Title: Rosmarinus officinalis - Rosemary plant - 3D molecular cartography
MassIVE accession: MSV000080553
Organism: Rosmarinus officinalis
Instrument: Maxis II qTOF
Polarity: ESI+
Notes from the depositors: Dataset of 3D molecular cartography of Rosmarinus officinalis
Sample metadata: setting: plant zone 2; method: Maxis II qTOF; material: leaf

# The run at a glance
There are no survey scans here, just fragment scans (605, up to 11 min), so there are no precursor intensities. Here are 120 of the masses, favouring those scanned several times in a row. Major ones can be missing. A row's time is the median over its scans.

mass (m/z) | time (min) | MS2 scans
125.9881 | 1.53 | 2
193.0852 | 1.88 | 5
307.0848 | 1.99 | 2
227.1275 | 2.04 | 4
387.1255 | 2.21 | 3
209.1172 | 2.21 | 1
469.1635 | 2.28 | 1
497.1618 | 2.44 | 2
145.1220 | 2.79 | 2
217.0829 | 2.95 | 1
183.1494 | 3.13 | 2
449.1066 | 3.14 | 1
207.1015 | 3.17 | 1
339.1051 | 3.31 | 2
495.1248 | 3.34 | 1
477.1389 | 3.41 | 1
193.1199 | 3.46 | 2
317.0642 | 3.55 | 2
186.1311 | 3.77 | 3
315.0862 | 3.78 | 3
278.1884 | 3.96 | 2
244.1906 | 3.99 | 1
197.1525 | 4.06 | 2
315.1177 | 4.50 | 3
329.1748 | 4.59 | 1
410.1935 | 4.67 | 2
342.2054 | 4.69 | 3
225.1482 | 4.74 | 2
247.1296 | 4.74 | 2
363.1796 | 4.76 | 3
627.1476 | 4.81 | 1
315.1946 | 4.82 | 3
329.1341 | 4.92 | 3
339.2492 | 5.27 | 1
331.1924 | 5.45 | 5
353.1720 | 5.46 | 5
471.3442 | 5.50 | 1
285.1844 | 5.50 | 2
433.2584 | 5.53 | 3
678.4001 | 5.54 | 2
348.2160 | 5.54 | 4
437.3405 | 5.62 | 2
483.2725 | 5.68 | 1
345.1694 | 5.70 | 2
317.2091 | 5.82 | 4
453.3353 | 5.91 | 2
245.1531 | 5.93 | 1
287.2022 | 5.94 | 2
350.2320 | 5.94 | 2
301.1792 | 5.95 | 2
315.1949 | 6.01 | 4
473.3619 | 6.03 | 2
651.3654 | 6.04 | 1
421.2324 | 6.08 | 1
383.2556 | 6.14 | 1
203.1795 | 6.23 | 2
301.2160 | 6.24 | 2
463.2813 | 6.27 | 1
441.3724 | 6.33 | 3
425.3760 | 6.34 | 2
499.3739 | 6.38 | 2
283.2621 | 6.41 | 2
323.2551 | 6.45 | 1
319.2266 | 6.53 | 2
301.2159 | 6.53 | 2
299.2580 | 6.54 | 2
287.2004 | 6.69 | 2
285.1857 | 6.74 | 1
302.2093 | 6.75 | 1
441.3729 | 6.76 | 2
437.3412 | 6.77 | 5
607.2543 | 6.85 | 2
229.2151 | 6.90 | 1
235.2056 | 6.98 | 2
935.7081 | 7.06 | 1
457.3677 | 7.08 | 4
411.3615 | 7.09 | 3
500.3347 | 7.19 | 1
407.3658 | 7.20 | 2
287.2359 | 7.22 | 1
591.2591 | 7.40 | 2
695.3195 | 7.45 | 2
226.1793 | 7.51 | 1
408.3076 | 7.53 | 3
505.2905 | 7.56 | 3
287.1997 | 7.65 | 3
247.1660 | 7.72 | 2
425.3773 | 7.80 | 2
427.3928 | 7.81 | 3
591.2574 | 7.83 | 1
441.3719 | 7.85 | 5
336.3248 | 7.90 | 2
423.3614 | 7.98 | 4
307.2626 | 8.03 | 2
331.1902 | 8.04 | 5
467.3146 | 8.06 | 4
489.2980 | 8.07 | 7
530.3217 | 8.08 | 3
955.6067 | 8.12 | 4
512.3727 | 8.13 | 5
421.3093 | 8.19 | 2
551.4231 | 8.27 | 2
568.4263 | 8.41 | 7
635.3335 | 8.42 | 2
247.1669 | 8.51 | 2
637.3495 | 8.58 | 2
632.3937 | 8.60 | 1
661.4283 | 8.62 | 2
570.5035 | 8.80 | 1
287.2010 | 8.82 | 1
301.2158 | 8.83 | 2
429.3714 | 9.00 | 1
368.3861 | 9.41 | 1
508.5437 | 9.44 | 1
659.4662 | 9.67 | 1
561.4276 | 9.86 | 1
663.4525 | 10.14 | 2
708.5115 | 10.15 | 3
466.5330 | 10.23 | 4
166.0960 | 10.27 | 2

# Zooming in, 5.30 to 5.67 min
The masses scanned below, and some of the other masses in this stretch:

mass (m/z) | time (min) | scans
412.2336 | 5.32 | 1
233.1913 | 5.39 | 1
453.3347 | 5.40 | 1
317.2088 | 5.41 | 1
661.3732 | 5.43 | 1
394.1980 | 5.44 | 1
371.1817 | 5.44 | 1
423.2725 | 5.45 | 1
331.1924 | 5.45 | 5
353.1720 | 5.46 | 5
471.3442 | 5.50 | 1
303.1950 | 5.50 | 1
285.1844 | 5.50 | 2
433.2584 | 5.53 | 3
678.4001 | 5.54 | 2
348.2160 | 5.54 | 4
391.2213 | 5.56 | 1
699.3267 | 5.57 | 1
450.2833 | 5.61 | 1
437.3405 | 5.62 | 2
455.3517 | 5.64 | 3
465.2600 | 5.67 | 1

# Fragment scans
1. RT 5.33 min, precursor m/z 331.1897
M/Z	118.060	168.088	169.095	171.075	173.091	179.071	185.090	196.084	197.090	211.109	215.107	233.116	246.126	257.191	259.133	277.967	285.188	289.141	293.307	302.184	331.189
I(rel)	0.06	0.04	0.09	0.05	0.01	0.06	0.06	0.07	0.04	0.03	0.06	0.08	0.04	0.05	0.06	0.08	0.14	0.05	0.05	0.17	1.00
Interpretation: C20H27O4+; most likely C20H26O4 as [M+H]+. No structure assigned.

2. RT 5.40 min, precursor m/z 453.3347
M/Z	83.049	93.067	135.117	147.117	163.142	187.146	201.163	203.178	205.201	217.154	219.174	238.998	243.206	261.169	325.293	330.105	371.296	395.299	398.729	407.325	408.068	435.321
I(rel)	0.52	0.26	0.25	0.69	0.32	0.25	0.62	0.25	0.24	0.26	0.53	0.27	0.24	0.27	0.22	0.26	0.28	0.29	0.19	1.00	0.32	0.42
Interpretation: Ion formula C30H45O3+; adduct and structure open. A better scan would help confirm this.

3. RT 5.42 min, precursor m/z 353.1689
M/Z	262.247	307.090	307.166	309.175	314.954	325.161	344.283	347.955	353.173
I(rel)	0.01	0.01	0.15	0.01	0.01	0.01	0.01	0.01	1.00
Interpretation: Comes out with scan 1, and the two masses fit one molecule, C20H26O4, as [M+H]+ there and [M+Na]+ here. That would make the ion C20H26NaO4+.
Assigned peaks:
  353.173 = C20H26NaO4+ precursor
  307.166 = C19H24NaO2+ (loss of CH2O2)

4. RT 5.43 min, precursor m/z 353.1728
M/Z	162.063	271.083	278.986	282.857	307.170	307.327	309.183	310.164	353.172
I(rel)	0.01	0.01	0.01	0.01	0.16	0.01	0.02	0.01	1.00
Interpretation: Appears at about the same time as scan 1, and together they fit one molecule, C20H26O4, as [M+H]+ there and [M+Na]+ here. That would make the ion C20H26NaO4+.

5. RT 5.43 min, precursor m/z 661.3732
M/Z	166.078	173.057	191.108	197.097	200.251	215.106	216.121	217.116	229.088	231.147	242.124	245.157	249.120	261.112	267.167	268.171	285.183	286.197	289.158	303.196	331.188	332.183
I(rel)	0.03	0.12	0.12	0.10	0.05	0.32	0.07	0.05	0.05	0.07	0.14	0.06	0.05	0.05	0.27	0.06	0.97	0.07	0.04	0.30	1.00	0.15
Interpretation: Appears at about the same time as scan 1, and together they fit one molecule, C20H26O4, as [M+H]+ there and [2M+H]+ here. So this ion is probably C40H53O8+.
Assigned peaks:
  331.188 = C20H27O4+
  303.196 = C19H27O3+
  289.158 = C21H21O+
  285.183 = C19H25O2+
  261.112 = C15H17O4+
  229.088 = C14H13O3+
  215.106 = C14H15O2+
  197.097 = C14H13O+
  191.108 = C12H15O2+

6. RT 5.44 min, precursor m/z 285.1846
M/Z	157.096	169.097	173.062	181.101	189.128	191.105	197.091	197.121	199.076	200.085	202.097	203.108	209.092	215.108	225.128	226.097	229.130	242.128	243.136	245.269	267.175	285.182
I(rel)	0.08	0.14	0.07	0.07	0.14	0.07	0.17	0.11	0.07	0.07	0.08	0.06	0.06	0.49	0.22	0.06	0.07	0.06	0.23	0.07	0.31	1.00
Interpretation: Ion formula C19H25O2+; adduct and structure open. May be an in-source fragment.
Assigned peaks:
  285.182 = C19H25O2+ precursor
  267.175 = C19H23O+ (loss of H2O)
  243.136 = C16H19O2+ (loss of C3H6)
  225.128 = C16H17O+ (loss of C3H8O)
  215.108 = C14H15O2+ (loss of C5H10)
  203.108 = C13H15O2+ (loss of C6H10)
  199.076 = C13H11O2+ (loss of C6H14)
  191.105 = C12H15O2+ (loss of C7H10)
  189.128 = C13H17O+ (loss of C6H8O)
  181.101 = C14H13+

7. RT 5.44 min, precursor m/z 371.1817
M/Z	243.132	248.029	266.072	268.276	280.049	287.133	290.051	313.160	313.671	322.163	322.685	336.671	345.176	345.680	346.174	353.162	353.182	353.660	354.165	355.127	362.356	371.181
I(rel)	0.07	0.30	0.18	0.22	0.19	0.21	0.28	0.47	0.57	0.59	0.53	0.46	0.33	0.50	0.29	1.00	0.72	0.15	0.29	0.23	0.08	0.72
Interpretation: Tentative composition C20H28NaO5+. A better scan would help confirm this. Some main peaks are unassigned, so the spectrum may be mixed.

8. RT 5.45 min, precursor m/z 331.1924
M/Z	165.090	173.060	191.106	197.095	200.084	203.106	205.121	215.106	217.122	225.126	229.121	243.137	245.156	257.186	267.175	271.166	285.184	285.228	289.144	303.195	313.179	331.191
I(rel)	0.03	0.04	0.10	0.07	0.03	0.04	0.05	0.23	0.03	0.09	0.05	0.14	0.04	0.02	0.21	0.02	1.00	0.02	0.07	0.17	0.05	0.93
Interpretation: Putatively carnosol (C20H26O4, [M+H]+): CC(C)c1cc2c(c(O)c1O)C13CCCC(C)(C)C1CC2OC3=O.
Assigned peaks:
  331.191 = C20H27O4+ precursor
  313.179 = C20H25O3+ (loss of H2O)
  303.195 = C19H27O3+ (loss of CO)
  289.144 = C17H21O4+ (loss of C3H6)
  285.184 = C19H25O2+ (loss of CH2O2)
  267.175 = C19H23O+ (loss of CH2O2 + H2O)
  243.137 = C16H19O2+ (loss of C4H8O2)
  229.121 = C15H17O2+
  225.126 = C16H17O+
  217.122 = C14H17O2+
  215.106 = C14H15O2+
  205.121 = C13H17O2+
  203.106 = C13H15O2+
  197.095 = C14H13O+
  191.106 = C12H15O2+
  173.060 = C11H9O2+
  165.090 = C10H13O2+

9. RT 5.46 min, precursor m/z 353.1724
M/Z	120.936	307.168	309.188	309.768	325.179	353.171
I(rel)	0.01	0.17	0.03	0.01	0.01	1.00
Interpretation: Appears at about the same time as scan 8, and the two masses fit one molecule, C20H26O4, as [M+H]+ there and [M+Na]+ here. That would make the ion C20H26NaO4+.
Assigned peaks:
  353.171 = C20H26NaO4+ precursor
  325.179 = C19H26NaO3+ (loss of CO)
  307.168 = C19H24NaO2+ (loss of CH2O2)

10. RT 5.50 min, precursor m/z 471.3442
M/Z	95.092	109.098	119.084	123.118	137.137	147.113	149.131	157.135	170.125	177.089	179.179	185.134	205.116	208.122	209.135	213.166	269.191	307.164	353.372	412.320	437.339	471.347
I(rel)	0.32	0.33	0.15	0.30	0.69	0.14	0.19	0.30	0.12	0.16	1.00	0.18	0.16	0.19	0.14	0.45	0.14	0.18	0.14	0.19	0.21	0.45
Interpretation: Tentative composition C30H47O4+. A better scan would help confirm this. Some main peaks are unassigned, so the spectrum may be mixed.

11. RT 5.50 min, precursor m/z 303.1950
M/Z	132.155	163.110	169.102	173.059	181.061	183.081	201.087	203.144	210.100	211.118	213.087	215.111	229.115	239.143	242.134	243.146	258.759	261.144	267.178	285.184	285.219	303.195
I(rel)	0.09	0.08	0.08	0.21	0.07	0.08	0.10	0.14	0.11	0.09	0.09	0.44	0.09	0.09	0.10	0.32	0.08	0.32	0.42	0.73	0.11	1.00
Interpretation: Ion formula C19H27O3+; adduct and structure open. May be an in-source fragment.

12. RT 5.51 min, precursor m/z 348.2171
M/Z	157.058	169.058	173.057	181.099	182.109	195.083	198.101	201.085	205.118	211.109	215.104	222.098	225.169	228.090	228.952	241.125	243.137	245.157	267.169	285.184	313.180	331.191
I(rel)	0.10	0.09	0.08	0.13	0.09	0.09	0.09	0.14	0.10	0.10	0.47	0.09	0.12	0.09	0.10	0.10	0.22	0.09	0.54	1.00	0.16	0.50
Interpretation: Ion formula C20H30NO4+; adduct and structure open. Some main peaks are unassigned, so the spectrum may be mixed.

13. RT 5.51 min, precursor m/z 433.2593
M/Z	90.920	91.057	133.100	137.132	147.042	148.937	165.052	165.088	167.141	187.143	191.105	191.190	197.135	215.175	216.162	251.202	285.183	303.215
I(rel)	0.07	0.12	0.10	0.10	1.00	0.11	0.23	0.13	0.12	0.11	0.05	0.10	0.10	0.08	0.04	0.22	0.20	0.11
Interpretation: Tentative composition C25H37O6+. A better scan would help confirm this. Some main peaks are unassigned, so the spectrum may be mixed.

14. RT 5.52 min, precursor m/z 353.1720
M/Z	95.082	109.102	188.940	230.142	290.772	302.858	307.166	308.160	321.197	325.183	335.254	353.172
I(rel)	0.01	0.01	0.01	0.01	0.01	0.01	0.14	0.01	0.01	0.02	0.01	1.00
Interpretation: Appears at about the same time as scan 8, and together they fit one molecule, C20H26O4, as [M+H]+ there and [M+Na]+ here. So this ion is probably C20H26NaO4+.
Assigned peaks:
  353.172 = C20H26NaO4+ precursor
  307.166 = C19H24NaO2+ (loss of CH2O2)
  109.102 = C8H13+

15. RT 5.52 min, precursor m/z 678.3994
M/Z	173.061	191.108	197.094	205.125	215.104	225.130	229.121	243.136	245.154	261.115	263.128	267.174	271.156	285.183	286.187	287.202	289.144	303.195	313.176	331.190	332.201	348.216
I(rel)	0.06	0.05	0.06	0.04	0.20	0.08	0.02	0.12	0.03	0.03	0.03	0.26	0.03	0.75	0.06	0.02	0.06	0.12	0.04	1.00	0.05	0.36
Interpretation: Comes out with scan 8, and the two masses fit one molecule, C20H26O4, as [M+H]+ there and [2M+NH4]+ here. Tentatively Carnosol, CC(C)c1cc2c(c(O)c1O)C13CCCC(C)(C)C1CC2OC3=O or a related isomer (C20H26O4, [2M+NH4]+). Likely class: Prenol lipids. Another ion of the same compound would help confirm this.
Assigned peaks:
  348.216 = C20H30NO4+
  332.201 = C23H26NO+
  331.190 = C20H27O4+
  303.195 = C19H27O3+
  289.144 = C17H21O4+
  285.183 = C19H25O2+
  267.174 = C19H23O+
  243.136 = C16H19O2+
  197.094 = C14H13O+
  191.108 = C12H15O2+
  173.061 = C11H9O2+

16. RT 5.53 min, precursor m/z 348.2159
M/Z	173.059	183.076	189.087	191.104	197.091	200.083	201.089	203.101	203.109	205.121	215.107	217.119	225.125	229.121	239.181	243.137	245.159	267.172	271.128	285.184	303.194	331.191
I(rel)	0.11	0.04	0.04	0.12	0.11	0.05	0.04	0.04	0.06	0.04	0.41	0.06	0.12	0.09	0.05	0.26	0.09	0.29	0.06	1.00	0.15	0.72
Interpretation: [M+NH4]+ of C20H26O4; probably Carnosol, CC(C)c1cc2c(c(O)c1O)C13CCCC(C)(C)C1CC2OC3=O or a near isomer.
Assigned peaks:
  331.191 = C20H27O4+ (loss of NH3)
  303.194 = C19H27O3+ (loss of CH3NO)
  285.184 = C19H25O2+ (loss of CH5NO2)
  267.172 = C19H23O+
  243.137 = C16H19O2+
  239.181 = C18H23+
  229.121 = C15H17O2+
  215.107 = C14H15O2+
  201.089 = C13H13O2+
  173.059 = C11H9O2+
Possible structures for C20H26O4 [M+NH4]+ (probability):
  Carnosol, CC(C)c1cc2c(c(O)c1O)C13CCCC(C)(C)C1CC2OC3=O: 49%
  CC(C)c1cc(O)c2c(c1O)C1CC3C(C)(C)CCCC23C(=O)O1: 12%
  CC(C)c1c(O)cc2c(c1O)C1CC3C(C)(C)CCCC23C(=O)O1: 5%
  not listed: 34%

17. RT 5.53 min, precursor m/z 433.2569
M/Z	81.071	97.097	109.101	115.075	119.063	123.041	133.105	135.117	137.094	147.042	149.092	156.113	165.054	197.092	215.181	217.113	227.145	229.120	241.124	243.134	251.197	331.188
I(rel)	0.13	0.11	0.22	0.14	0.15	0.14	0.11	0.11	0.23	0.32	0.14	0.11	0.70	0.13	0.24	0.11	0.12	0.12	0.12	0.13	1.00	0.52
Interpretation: Tentative composition C25H37O6+. A better scan would help confirm this. Some main peaks are unassigned, so the spectrum may be mixed.

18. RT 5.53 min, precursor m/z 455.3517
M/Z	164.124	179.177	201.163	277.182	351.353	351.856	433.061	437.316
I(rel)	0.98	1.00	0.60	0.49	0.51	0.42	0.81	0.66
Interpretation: Tentative composition C30H47O3+.

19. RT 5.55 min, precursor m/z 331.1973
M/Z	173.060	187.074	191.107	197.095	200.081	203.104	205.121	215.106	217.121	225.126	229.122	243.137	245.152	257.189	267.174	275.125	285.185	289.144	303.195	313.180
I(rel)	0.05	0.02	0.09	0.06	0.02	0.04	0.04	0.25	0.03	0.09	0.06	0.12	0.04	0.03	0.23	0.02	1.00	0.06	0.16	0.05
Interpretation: Likely calcium adduct ion: CaC16H35O2S+.

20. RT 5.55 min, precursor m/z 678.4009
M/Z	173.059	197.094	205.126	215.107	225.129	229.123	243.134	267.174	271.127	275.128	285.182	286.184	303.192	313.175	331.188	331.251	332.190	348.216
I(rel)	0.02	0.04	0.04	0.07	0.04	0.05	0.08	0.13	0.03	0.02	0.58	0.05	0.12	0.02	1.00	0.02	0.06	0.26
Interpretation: Comes out with scan 8, and the two masses fit one molecule, C20H26O4, as [M+H]+ there and [2M+NH4]+ here. Tentatively Carnosol, CC(C)c1cc2c(c(O)c1O)C13CCCC(C)(C)C1CC2OC3=O or a related isomer (C20H26O4, [2M+NH4]+). Another ion of the same compound would help confirm this.
Assigned peaks:
  348.216 = C20H30NO4+
  331.188 = C20H27O4+
  285.182 = C19H25O2+
  267.174 = C19H23O+
  229.123 = C15H17O2+
  215.107 = C14H15O2+

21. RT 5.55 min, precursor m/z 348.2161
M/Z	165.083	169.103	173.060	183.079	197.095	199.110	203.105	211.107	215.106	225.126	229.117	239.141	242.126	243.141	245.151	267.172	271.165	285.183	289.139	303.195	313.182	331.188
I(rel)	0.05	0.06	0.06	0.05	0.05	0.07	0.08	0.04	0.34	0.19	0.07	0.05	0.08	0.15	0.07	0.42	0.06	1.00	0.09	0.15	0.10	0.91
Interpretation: [M+NH4]+ of C20H26O4; probably Carnosol, CC(C)c1cc2c(c(O)c1O)C13CCCC(C)(C)C1CC2OC3=O or a near isomer.
Assigned peaks:
  331.188 = C20H27O4+ (loss of NH3)
  313.182 = C20H25O3+ (loss of H2O + NH3)
  303.195 = C19H27O3+ (loss of CH3NO)
  285.183 = C19H25O2+ (loss of CH5NO2)
  267.172 = C19H23O+
  245.151 = C16H21O2+
  239.141 = C17H19O+
  215.106 = C14H15O2+
  183.079 = C13H11O+
  173.060 = C11H9O2+
Possible structures for C20H26O4 [M+NH4]+ (probability):
  Carnosol, CC(C)c1cc2c(c(O)c1O)C13CCCC(C)(C)C1CC2OC3=O: 49%
  CC(C)c1cc(O)c2c(c1O)C1CC3C(C)(C)CCCC23C(=O)O1: 12%
  CC(C)c1c(O)cc2c(c1O)C1CC3C(C)(C)CCCC23C(=O)O1: 5%
  not listed: 34%

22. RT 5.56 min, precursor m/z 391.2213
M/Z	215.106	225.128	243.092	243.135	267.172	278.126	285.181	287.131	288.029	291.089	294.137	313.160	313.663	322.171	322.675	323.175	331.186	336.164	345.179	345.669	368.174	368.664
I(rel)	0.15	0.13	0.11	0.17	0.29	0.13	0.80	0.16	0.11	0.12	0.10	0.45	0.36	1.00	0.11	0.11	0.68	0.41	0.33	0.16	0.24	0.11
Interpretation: Mass differences fit C2H6O to 345.179.

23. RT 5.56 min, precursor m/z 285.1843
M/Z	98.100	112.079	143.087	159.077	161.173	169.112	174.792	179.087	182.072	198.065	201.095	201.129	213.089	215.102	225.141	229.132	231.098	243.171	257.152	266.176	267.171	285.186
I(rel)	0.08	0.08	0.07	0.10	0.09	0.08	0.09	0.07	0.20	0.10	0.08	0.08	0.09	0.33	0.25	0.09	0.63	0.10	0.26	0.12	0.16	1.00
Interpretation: Tentative composition C19H25O2+. May be an in-source fragment.

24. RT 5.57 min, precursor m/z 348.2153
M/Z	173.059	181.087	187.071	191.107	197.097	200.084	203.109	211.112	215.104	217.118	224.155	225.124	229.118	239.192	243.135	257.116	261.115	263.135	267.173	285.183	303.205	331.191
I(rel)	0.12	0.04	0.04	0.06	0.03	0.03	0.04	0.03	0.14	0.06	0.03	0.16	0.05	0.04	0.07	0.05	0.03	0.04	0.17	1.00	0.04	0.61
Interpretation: Tentative composition C20H30NO4+. Another ion of the same compound would help confirm this.
Assigned peaks:
  331.191 = C20H27O4+ (loss of NH3)
  285.183 = C19H25O2+ (loss of CH5NO2)
  267.173 = C19H23O+
  191.107 = C12H15O2+
  181.087 = C10H13O3+
  173.059 = C11H9O2+

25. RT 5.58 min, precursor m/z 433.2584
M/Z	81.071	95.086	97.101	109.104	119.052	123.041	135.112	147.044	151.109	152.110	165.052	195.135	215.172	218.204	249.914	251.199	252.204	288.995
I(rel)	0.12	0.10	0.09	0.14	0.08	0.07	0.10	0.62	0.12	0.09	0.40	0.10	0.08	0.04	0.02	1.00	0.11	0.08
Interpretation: Tentative composition C25H37O6+. A better scan would help confirm this.
Assigned peaks:
  251.199 = C16H27O2+
  147.044 = C9H7O2+
  97.101 = C7H13+
  95.086 = C7H11+
  81.071 = C6H9+

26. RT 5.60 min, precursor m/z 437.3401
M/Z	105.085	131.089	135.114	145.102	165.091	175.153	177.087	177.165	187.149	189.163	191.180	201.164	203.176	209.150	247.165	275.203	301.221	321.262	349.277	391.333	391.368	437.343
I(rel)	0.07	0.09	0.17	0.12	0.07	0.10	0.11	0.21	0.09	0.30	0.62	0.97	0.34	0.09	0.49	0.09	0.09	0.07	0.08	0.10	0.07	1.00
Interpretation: Ion formula C30H45O2+; adduct and structure open.
Assigned peaks:
  437.343 = C30H45O2+ precursor
  391.333 = C29H43+ (loss of CH2O2)
  201.164 = C15H21+
  191.180 = C14H23+
  189.163 = C14H21+
  187.149 = C14H19+
  177.165 = C13H21+
  165.091 = C10H13O2+
  145.102 = C11H13+

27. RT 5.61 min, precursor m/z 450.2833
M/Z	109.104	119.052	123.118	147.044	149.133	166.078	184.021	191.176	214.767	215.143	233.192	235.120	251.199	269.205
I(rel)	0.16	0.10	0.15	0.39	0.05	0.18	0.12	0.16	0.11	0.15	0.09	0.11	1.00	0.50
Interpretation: Tentative composition C25H40NO6+.
Assigned peaks:
  251.199 = C16H27O2+
  215.143 = C15H19O+
  149.133 = C11H17+
  147.044 = C9H7O2+

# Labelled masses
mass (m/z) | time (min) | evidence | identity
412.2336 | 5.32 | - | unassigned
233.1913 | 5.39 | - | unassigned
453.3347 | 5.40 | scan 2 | probably C30H45O3+
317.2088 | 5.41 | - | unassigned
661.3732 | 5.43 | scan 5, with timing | probably [2M+H]+ of the molecule that gives 331.1924 (putatively carnosol)
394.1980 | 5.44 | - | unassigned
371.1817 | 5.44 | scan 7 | tentatively C20H28NaO5+ (the spectrum may be mixed)
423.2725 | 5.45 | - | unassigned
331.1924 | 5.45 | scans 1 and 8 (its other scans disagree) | putatively carnosol, C20H26O4 [M+H]+
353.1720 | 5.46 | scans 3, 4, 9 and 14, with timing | probably [M+Na]+ of the molecule that gives 331.1924 (putatively carnosol)
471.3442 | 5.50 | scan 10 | tentatively C30H47O4+ (the spectrum may be mixed)
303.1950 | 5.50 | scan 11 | probably C19H27O3+
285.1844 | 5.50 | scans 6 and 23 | C19H25O2+
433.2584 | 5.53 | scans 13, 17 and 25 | tentatively C25H37O6+ (the spectrum may be mixed)
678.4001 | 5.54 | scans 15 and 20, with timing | probably [2M+NH4]+ of the molecule that gives 331.1924 (putatively carnosol)
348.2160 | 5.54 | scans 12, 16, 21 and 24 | likely Carnosol or an isomer, C20H26O4 [M+NH4]+
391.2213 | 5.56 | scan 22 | unassigned
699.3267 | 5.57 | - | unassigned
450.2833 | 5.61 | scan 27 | tentatively C25H40NO6+
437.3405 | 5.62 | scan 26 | C30H45O2+
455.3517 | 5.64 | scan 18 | tentatively C30H47O3+
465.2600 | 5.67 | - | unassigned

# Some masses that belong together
- At 5.45 min, 4 masses probably come from one molecule, putatively carnosol (C20H26O4): 331.1924 [M+H]+, 353.1720 [M+Na]+, 661.3732 [2M+H]+ and 678.4001 [2M+NH4]+.